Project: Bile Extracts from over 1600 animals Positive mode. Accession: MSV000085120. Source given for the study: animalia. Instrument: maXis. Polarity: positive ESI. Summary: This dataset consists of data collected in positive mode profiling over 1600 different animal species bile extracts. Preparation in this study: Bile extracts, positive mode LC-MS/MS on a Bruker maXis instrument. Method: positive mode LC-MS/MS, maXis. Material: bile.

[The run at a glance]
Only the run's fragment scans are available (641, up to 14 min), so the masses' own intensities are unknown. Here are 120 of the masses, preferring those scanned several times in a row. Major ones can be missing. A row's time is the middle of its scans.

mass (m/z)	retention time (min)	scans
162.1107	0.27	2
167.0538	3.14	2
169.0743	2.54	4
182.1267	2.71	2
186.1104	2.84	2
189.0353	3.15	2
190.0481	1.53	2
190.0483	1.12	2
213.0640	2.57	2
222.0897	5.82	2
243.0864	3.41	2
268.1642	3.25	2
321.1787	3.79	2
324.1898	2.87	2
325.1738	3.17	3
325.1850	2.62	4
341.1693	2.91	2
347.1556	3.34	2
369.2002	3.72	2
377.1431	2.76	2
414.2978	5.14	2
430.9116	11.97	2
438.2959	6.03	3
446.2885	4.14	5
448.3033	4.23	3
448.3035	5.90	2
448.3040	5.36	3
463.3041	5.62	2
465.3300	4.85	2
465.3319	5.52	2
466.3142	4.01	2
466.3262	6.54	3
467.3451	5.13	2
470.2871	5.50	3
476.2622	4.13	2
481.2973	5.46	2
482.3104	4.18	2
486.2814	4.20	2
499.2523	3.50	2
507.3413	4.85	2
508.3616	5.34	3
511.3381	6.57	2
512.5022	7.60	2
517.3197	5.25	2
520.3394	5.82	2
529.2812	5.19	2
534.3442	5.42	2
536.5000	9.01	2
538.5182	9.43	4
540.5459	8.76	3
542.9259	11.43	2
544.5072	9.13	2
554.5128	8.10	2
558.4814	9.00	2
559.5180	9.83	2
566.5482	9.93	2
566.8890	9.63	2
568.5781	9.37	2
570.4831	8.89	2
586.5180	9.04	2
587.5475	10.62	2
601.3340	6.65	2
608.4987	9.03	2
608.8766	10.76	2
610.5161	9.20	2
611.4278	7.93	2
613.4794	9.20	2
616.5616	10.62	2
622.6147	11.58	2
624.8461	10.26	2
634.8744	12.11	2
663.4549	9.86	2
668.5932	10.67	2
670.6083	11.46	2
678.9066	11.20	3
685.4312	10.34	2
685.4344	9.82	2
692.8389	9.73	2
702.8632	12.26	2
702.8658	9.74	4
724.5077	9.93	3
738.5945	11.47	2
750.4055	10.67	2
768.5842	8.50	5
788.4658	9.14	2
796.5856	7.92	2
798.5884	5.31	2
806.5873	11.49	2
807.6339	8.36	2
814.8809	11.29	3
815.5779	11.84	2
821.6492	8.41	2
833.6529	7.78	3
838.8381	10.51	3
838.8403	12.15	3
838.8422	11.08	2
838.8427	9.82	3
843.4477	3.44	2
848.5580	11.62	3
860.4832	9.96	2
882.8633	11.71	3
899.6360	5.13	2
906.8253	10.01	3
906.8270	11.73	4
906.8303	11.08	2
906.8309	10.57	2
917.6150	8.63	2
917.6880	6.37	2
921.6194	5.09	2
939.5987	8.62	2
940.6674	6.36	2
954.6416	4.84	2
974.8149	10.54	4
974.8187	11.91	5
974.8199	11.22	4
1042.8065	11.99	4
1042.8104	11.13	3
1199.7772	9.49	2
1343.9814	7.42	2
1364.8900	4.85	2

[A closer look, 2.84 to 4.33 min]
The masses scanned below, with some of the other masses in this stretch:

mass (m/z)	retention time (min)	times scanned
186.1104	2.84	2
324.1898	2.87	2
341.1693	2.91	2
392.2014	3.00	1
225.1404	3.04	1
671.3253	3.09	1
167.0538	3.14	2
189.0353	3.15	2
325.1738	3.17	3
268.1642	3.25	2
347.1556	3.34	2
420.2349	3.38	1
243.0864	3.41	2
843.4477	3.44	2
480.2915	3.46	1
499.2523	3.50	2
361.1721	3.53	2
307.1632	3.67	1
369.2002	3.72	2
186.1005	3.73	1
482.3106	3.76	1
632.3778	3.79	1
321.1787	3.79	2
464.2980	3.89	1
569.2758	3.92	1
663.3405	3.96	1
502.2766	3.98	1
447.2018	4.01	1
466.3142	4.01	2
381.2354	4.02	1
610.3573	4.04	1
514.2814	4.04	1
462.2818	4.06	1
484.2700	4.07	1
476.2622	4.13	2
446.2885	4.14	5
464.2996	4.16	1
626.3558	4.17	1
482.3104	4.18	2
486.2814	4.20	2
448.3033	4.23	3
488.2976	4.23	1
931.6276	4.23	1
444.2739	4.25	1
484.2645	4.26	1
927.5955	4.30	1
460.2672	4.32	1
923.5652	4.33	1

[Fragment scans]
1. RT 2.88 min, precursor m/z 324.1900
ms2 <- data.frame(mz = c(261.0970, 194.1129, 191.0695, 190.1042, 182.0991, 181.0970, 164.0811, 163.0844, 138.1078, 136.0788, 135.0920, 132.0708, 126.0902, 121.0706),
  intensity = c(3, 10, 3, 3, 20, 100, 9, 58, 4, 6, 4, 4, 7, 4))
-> Ranked ion formulas (unconfirmed): C16H26N3O4+, score 0.30.

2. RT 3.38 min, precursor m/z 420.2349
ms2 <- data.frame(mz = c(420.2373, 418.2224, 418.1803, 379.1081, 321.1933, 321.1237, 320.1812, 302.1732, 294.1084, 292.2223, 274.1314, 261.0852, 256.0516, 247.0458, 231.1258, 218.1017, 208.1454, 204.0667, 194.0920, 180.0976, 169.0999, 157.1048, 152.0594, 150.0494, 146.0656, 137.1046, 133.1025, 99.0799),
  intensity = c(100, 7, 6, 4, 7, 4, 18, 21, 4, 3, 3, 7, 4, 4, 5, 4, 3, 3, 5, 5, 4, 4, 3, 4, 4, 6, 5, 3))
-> Fragments with one fitting formula: 169.0999 C13H13+.

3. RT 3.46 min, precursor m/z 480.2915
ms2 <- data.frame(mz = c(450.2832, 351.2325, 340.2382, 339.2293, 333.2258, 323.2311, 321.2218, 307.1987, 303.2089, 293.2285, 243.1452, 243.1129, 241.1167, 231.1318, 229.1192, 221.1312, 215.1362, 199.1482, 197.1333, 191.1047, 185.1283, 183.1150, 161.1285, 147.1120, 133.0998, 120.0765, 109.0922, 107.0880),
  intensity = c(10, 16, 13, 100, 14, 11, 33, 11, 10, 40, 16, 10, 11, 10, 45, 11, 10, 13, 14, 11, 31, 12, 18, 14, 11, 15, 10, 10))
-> Peaks explained: 351.2325 C17H35O7+, 339.2293 C23H31O2+, 293.2285 C15H33O5+, 229.1192 C15H17O2+. Ion formula probably C26H42NO7+. Confidence 0.56.

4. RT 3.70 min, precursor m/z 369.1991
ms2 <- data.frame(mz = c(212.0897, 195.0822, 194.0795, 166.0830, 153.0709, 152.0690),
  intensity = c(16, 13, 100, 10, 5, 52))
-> Ion formula probably C21H30NaO4+. This ion alone may not settle the call. Some main peaks are unassigned, so the spectrum may be mixed.

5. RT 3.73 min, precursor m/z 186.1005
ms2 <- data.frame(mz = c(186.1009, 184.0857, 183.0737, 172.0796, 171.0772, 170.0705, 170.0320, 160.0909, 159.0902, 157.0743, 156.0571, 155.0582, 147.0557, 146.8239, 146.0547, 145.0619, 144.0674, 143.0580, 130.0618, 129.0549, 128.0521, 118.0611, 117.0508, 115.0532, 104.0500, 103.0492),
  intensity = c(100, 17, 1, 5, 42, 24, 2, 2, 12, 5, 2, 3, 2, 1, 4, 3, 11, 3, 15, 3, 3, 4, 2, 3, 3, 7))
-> Losses from the precursor: HCN to 159.0902. Fragments: 170.0705 C10H8N3+, 159.0902 C10H11N2+. Likely formula C11H11N3 ([M+H]+, ion C11H12N3+). Confidence 0.88.
Chance of each structure for C11H11N3 [M+H]+: N-methyl-5-phenylpyrimidin-2-amine, CNc1ncc(-c2ccccc2)cn1 0.38 | something else 0.62

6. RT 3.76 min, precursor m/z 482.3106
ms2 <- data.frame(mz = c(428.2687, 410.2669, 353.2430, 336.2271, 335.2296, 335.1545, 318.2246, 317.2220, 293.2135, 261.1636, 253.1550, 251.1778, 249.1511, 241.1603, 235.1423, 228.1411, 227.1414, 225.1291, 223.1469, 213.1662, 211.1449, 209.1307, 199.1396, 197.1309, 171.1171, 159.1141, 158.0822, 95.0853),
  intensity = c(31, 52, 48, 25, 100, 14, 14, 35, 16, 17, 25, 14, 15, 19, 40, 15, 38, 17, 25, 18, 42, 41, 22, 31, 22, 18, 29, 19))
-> Ion formula probably C26H44NO7+. This ion alone may not settle the call. Confidence 0.75.

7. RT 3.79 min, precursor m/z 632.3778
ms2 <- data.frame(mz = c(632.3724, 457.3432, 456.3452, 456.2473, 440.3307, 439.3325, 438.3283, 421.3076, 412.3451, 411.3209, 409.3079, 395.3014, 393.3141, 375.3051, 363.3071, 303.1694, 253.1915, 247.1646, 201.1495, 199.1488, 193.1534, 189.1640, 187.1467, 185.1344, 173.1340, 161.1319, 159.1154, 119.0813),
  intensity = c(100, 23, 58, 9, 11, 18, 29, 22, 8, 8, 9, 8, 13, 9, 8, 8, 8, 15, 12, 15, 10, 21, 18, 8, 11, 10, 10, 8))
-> Losses from the precursor: C6H8O6 to 456.3452. Fragments with one fitting formula: 161.1319 C12H17+.

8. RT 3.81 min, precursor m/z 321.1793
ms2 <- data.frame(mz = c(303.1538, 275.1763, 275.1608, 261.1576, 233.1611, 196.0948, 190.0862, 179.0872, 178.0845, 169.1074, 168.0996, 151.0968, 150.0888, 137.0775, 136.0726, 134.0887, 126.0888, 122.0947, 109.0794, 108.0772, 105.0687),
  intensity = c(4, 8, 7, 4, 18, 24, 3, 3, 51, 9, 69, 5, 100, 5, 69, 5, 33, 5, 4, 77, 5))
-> Fragments: 178.0845 C10H12NO2+, 168.0996 C9H14NO2+, 150.0888 C9H12NO+, 126.0888 C7H12NO+. Likely formula C17H24N2O4 ([M+H]+, ion C17H25N2O4+). Confidence 0.89.

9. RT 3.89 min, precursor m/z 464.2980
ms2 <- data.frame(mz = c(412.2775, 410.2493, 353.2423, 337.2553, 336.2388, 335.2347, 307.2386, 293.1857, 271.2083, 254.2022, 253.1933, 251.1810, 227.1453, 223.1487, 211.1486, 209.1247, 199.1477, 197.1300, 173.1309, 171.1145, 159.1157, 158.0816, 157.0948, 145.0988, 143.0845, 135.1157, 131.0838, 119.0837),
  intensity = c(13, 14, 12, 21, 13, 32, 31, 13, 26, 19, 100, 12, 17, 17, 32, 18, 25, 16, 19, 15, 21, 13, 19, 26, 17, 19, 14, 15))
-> Fragments: 335.2347 C24H31O+, 253.1933 C19H25+. Likely formula C26H41NO6 ([M+H]+, ion C26H42NO6+). Confidence 0.82.
Chance of each structure for C26H41NO6 [M+H]+: Glyco-delta22-omega-muricholic acid, CC(C=CC(=O)NCC(=O)O)C1CCC2C3C(O)C(O)C4CC(O)CCC4(C)C3CCC12C 0.11 | CC(C=CC(=O)NCC(=O)O)C1CCC2C3C(O)CC4CC(O)CCC4(C)C3CC(O)C12C (in silico) 0.06 | something else 0.83

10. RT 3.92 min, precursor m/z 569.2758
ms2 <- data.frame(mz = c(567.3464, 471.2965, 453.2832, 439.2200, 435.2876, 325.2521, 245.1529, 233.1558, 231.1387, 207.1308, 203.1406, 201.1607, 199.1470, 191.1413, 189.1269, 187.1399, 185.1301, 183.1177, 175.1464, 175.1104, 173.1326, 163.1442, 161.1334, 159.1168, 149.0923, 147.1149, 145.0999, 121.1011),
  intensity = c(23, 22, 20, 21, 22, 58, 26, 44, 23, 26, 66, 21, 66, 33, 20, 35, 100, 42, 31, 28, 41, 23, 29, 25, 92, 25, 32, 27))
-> Losses from the precursor: H3PO4 to 471.2965. Fragments with one fitting formula: 121.1011 C9H13+.

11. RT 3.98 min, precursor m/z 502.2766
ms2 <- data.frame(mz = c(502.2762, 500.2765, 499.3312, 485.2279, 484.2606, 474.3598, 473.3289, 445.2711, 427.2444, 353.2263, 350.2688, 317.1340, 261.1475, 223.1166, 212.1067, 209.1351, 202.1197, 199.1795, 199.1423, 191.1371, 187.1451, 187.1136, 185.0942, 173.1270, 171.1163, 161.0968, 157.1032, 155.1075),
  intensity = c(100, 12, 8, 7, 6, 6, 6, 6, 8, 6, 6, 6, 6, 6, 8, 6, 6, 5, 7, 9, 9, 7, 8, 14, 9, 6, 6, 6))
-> Losses from the precursor: C2H5NO2 to 427.2444. Ion formula probably C25H44NO7S+. This scan alone may not settle the call. Confidence 0.87.

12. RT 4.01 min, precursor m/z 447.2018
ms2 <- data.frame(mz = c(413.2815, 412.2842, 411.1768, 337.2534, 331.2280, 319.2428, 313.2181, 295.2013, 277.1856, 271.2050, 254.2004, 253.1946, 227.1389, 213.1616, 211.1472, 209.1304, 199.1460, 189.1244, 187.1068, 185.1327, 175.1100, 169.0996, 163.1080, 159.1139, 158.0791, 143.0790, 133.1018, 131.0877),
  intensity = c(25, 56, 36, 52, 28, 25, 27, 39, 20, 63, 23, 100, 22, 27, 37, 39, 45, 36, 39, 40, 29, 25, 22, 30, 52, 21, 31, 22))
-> Losses from the precursor: 2 H2O to 411.1768. Likely formula C21H34O8S ([M+H]+, ion C21H35O8S+). This scan alone may not settle the call. Confidence 0.84.

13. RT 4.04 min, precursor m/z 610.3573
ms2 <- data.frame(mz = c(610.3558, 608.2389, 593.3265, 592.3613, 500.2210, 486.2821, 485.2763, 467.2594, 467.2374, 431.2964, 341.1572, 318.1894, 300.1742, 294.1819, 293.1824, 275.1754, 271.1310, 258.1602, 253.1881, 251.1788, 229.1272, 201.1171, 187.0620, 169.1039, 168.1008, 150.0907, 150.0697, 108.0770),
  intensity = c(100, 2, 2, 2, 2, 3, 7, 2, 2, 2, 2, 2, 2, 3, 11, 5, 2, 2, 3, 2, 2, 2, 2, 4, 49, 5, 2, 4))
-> Peaks explained: 253.1881 C14H25N2O2+, 168.1008 C9H14NO2+, 150.0907 C9H12NO+. Ion formula probably C33H48N5O6+. Confidence 0.52.

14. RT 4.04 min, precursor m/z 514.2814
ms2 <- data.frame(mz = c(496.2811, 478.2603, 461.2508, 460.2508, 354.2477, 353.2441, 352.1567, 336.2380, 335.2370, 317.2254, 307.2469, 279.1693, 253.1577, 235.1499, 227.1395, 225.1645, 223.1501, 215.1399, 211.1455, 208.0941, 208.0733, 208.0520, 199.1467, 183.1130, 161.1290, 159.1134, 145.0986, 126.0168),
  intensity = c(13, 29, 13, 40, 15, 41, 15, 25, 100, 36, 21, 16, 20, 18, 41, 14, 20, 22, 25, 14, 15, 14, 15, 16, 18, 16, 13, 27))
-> Losses from the precursor: 2 H2O to 478.2603, 3 H2O to 460.2508. Peaks explained: 460.2508 C26H38NO4S+, 353.2441 C24H33O2+, 227.1395 C16H19O+. [M+H]+ of C26H43NO7S; a weak lead is 7-oxo-taurodeoxycholate, CC(CCC(=O)NCCS(=O)(=O)O)C1CCC2C3C(=O)CC4CC(O)CCC4(C)C3CC(O)C12C or something close to it. Confidence 0.50. Class: Steroids and steroid derivatives.
Chance of each structure for C26H43NO7S [M+H]+: 7-oxo-taurodeoxycholate, CC(CCC(=O)NCCS(=O)(=O)O)C1CCC2C3C(=O)CC4CC(O)CCC4(C)C3CC(O)C12C 0.24 | CC(CCC(=O)NCCS(=O)(=O)O)C1CCC23C4C(CC(O)C12C)C1(C)CCC(O)CC1CC43O 0.07 | CC(CCC(=O)NCCS(=O)(=O)O)C1CCC2C3C(=O)C(O)C4CC(O)CCC4(C)C3CCC12C (in silico) 0.03 | something else 0.66

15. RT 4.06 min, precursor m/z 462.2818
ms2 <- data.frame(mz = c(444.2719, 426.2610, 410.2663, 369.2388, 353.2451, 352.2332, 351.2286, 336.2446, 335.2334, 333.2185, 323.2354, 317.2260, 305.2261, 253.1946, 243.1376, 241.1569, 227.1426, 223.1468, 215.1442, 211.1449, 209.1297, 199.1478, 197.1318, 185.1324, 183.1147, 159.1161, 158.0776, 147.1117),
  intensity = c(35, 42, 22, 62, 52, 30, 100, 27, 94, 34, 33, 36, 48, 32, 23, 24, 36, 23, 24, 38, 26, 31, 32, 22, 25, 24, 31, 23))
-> Losses from the precursor: H2O to 444.2719, 2 H2O to 426.2610. Fragments: 351.2286 C24H31O2+, 335.2334 C24H31O+. Ion formula probably C26H40NO6+. Confidence 0.89.

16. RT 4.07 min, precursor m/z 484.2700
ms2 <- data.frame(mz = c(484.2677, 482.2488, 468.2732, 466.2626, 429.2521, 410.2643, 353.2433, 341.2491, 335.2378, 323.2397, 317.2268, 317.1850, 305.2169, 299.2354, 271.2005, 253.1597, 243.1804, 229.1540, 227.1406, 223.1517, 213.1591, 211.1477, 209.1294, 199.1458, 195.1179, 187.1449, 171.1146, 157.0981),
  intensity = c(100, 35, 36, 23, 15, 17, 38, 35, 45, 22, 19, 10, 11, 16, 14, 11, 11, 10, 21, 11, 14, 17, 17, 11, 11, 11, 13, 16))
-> Fragments: 466.2626 C25H40NO5S+, 353.2433 C24H33O2+, 341.2491 C20H37O2S+. Ion formula probably C25H42NO6S+. Confidence 0.52.

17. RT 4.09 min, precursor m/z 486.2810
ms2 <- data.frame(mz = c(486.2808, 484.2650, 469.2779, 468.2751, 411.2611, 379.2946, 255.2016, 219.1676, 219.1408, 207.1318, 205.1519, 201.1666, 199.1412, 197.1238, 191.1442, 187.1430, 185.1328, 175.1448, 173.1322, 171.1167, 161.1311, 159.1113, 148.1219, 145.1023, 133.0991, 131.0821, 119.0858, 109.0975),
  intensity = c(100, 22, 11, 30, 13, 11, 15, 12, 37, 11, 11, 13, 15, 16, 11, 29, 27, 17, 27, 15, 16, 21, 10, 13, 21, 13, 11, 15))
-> Likely formula C25H43NO6S ([M+H]+, ion C25H44NO6S+). This scan alone may not settle the call. Confidence 0.76.
Chance of each structure for C25H43NO6S [M+H]+: CC(CC(=O)NCCS(=O)(=O)O)C1CCC2C1C(C)CC1C2C(O)CC2CC(O)CCC21C 0.15 | CC(CC(=O)NCCS(=O)(=O)O)C1CCC2C3C(O)CC4CC(O)CCC4(C)C3CCC12C 0.14 | CC12CCC(O)CC1CCC1C2CC(O)C2(C)C(CCCC(=O)NCCS(=O)(=O)O)CCC12 0.04 | something else 0.67

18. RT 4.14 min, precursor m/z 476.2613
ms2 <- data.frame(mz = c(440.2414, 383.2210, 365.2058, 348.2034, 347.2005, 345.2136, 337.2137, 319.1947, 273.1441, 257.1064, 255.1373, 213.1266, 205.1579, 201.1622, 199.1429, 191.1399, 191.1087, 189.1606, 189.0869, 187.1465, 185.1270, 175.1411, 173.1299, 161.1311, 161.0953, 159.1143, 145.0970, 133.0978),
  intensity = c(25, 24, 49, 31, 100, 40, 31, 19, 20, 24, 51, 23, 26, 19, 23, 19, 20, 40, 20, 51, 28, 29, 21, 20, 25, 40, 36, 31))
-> Losses from the precursor: 2 H2O to 440.2414. Ion formula probably C26H38NO7+. Confidence 0.53.

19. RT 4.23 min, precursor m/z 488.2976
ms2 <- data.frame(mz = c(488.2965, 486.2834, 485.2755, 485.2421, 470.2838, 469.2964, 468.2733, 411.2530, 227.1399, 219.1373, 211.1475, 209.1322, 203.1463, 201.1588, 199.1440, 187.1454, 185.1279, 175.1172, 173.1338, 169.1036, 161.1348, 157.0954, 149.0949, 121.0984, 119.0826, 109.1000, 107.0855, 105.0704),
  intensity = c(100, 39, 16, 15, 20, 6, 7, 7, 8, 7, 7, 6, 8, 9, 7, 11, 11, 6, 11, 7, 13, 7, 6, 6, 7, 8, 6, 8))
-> Losses from the precursor: H2O to 470.2838. The ion is C26H43NNaO6+. This scan alone may not settle the call. Confidence 0.92.

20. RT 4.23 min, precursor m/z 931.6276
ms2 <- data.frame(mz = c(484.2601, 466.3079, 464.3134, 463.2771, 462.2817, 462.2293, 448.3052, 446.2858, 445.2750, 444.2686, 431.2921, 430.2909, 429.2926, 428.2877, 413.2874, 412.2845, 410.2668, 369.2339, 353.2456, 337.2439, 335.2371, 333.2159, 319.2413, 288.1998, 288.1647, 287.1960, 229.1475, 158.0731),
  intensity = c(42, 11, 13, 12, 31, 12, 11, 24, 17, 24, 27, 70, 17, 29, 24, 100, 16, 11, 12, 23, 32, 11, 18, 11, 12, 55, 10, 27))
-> [2M+H]+ of C26H43NO6; a weak lead is glycocholic acid, CC(CCC(=O)NCC(=O)O)C1CCC2C3C(O)CC4CC(O)CCC4(C)C3CC(O)C12C or something close to it. This ion alone may not settle the call. Confidence 0.52.

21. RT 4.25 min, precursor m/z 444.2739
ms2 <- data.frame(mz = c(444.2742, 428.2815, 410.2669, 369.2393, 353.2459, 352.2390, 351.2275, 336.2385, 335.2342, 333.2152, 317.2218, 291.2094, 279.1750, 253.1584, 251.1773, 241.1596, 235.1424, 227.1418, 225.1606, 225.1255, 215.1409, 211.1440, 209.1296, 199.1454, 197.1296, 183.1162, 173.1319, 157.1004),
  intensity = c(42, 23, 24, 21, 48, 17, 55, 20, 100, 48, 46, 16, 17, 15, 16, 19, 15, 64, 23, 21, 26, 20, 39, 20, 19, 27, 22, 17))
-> Losses from the precursor: C2H5NO2 to 369.2393. The ion is C26H38NO5+. This scan alone may not settle the call. Confidence 0.94.

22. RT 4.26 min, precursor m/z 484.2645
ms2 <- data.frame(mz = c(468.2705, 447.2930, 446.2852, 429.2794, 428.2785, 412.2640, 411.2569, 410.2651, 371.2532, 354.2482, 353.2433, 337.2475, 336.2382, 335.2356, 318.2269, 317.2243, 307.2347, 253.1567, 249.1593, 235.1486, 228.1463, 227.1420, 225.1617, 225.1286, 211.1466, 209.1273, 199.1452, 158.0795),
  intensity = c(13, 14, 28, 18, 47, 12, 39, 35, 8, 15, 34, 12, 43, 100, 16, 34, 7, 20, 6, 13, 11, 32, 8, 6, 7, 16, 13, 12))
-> Losses from the precursor: C2H2O3 to 410.2651. Ranked ion formulas (unconfirmed): C21H43NO9P+, score 0.32.

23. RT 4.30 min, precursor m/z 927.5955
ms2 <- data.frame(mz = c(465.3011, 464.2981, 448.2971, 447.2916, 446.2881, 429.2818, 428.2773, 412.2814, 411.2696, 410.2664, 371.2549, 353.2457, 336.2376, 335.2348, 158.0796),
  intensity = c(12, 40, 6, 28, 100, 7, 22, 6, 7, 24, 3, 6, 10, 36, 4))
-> Assigned product ions: 464.2981 C26H42NO6+, 446.2881 C26H40NO5+, 335.2348 C24H31O+. Ion formula probably C52H83N2O12+. Confidence 0.86.

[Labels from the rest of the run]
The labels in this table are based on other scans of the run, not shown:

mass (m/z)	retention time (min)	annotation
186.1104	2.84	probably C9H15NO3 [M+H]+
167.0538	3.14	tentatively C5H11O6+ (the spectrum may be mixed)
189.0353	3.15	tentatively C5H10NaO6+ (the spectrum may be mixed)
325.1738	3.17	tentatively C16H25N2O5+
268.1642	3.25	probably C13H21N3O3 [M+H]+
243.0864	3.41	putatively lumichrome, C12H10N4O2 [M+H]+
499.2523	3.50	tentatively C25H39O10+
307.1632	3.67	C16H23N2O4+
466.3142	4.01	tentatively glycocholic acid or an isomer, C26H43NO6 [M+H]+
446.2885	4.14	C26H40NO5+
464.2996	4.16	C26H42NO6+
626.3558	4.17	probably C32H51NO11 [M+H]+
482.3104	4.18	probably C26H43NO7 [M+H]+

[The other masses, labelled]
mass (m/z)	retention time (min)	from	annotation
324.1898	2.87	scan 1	unlabelled
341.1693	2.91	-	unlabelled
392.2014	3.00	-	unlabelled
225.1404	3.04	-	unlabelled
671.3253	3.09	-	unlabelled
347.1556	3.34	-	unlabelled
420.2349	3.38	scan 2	unlabelled
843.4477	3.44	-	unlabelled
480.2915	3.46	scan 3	tentatively C26H42NO7+
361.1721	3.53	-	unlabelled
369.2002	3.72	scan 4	tentatively C21H30NaO4+ (the spectrum may be mixed)
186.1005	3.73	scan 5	probably C11H11N3 [M+H]+
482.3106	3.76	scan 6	tentatively C26H44NO7+
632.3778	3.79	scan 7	unlabelled
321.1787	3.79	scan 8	probably C17H24N2O4 [M+H]+
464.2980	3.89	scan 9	probably C26H41NO6 [M+H]+
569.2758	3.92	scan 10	unlabelled
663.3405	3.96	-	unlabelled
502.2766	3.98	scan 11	tentatively C25H44NO7S+
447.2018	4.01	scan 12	probably C21H34O8S [M+H]+
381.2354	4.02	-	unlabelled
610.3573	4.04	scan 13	tentatively C33H48N5O6+
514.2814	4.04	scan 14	tentatively 7-oxo-taurodeoxycholate or an isomer, C26H43NO7S [M+H]+
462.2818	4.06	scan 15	tentatively C26H40NO6+
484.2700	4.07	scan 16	tentatively C25H42NO6S+
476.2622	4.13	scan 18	tentatively C26H38NO7+
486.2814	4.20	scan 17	probably C25H43NO6S [M+H]+
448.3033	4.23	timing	probably [M+H-H2O]+ of the molecule that gives 931.6276 (tentatively glycocholic acid or an isomer)
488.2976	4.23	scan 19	probably C26H43NNaO6+
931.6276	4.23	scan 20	tentatively glycocholic acid or an isomer, C26H43NO6 [2M+H]+
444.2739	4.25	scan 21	probably C26H38NO5+
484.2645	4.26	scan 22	unlabelled
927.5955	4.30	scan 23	tentatively C52H83N2O12+
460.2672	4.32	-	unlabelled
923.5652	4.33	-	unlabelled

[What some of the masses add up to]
- At 4.23 min, 2 masses probably come from one molecule, tentatively glycocholic acid or an isomer (C26H43NO6): 931.6276 [2M+H]+ and 448.3033 [M+H-H2O]+.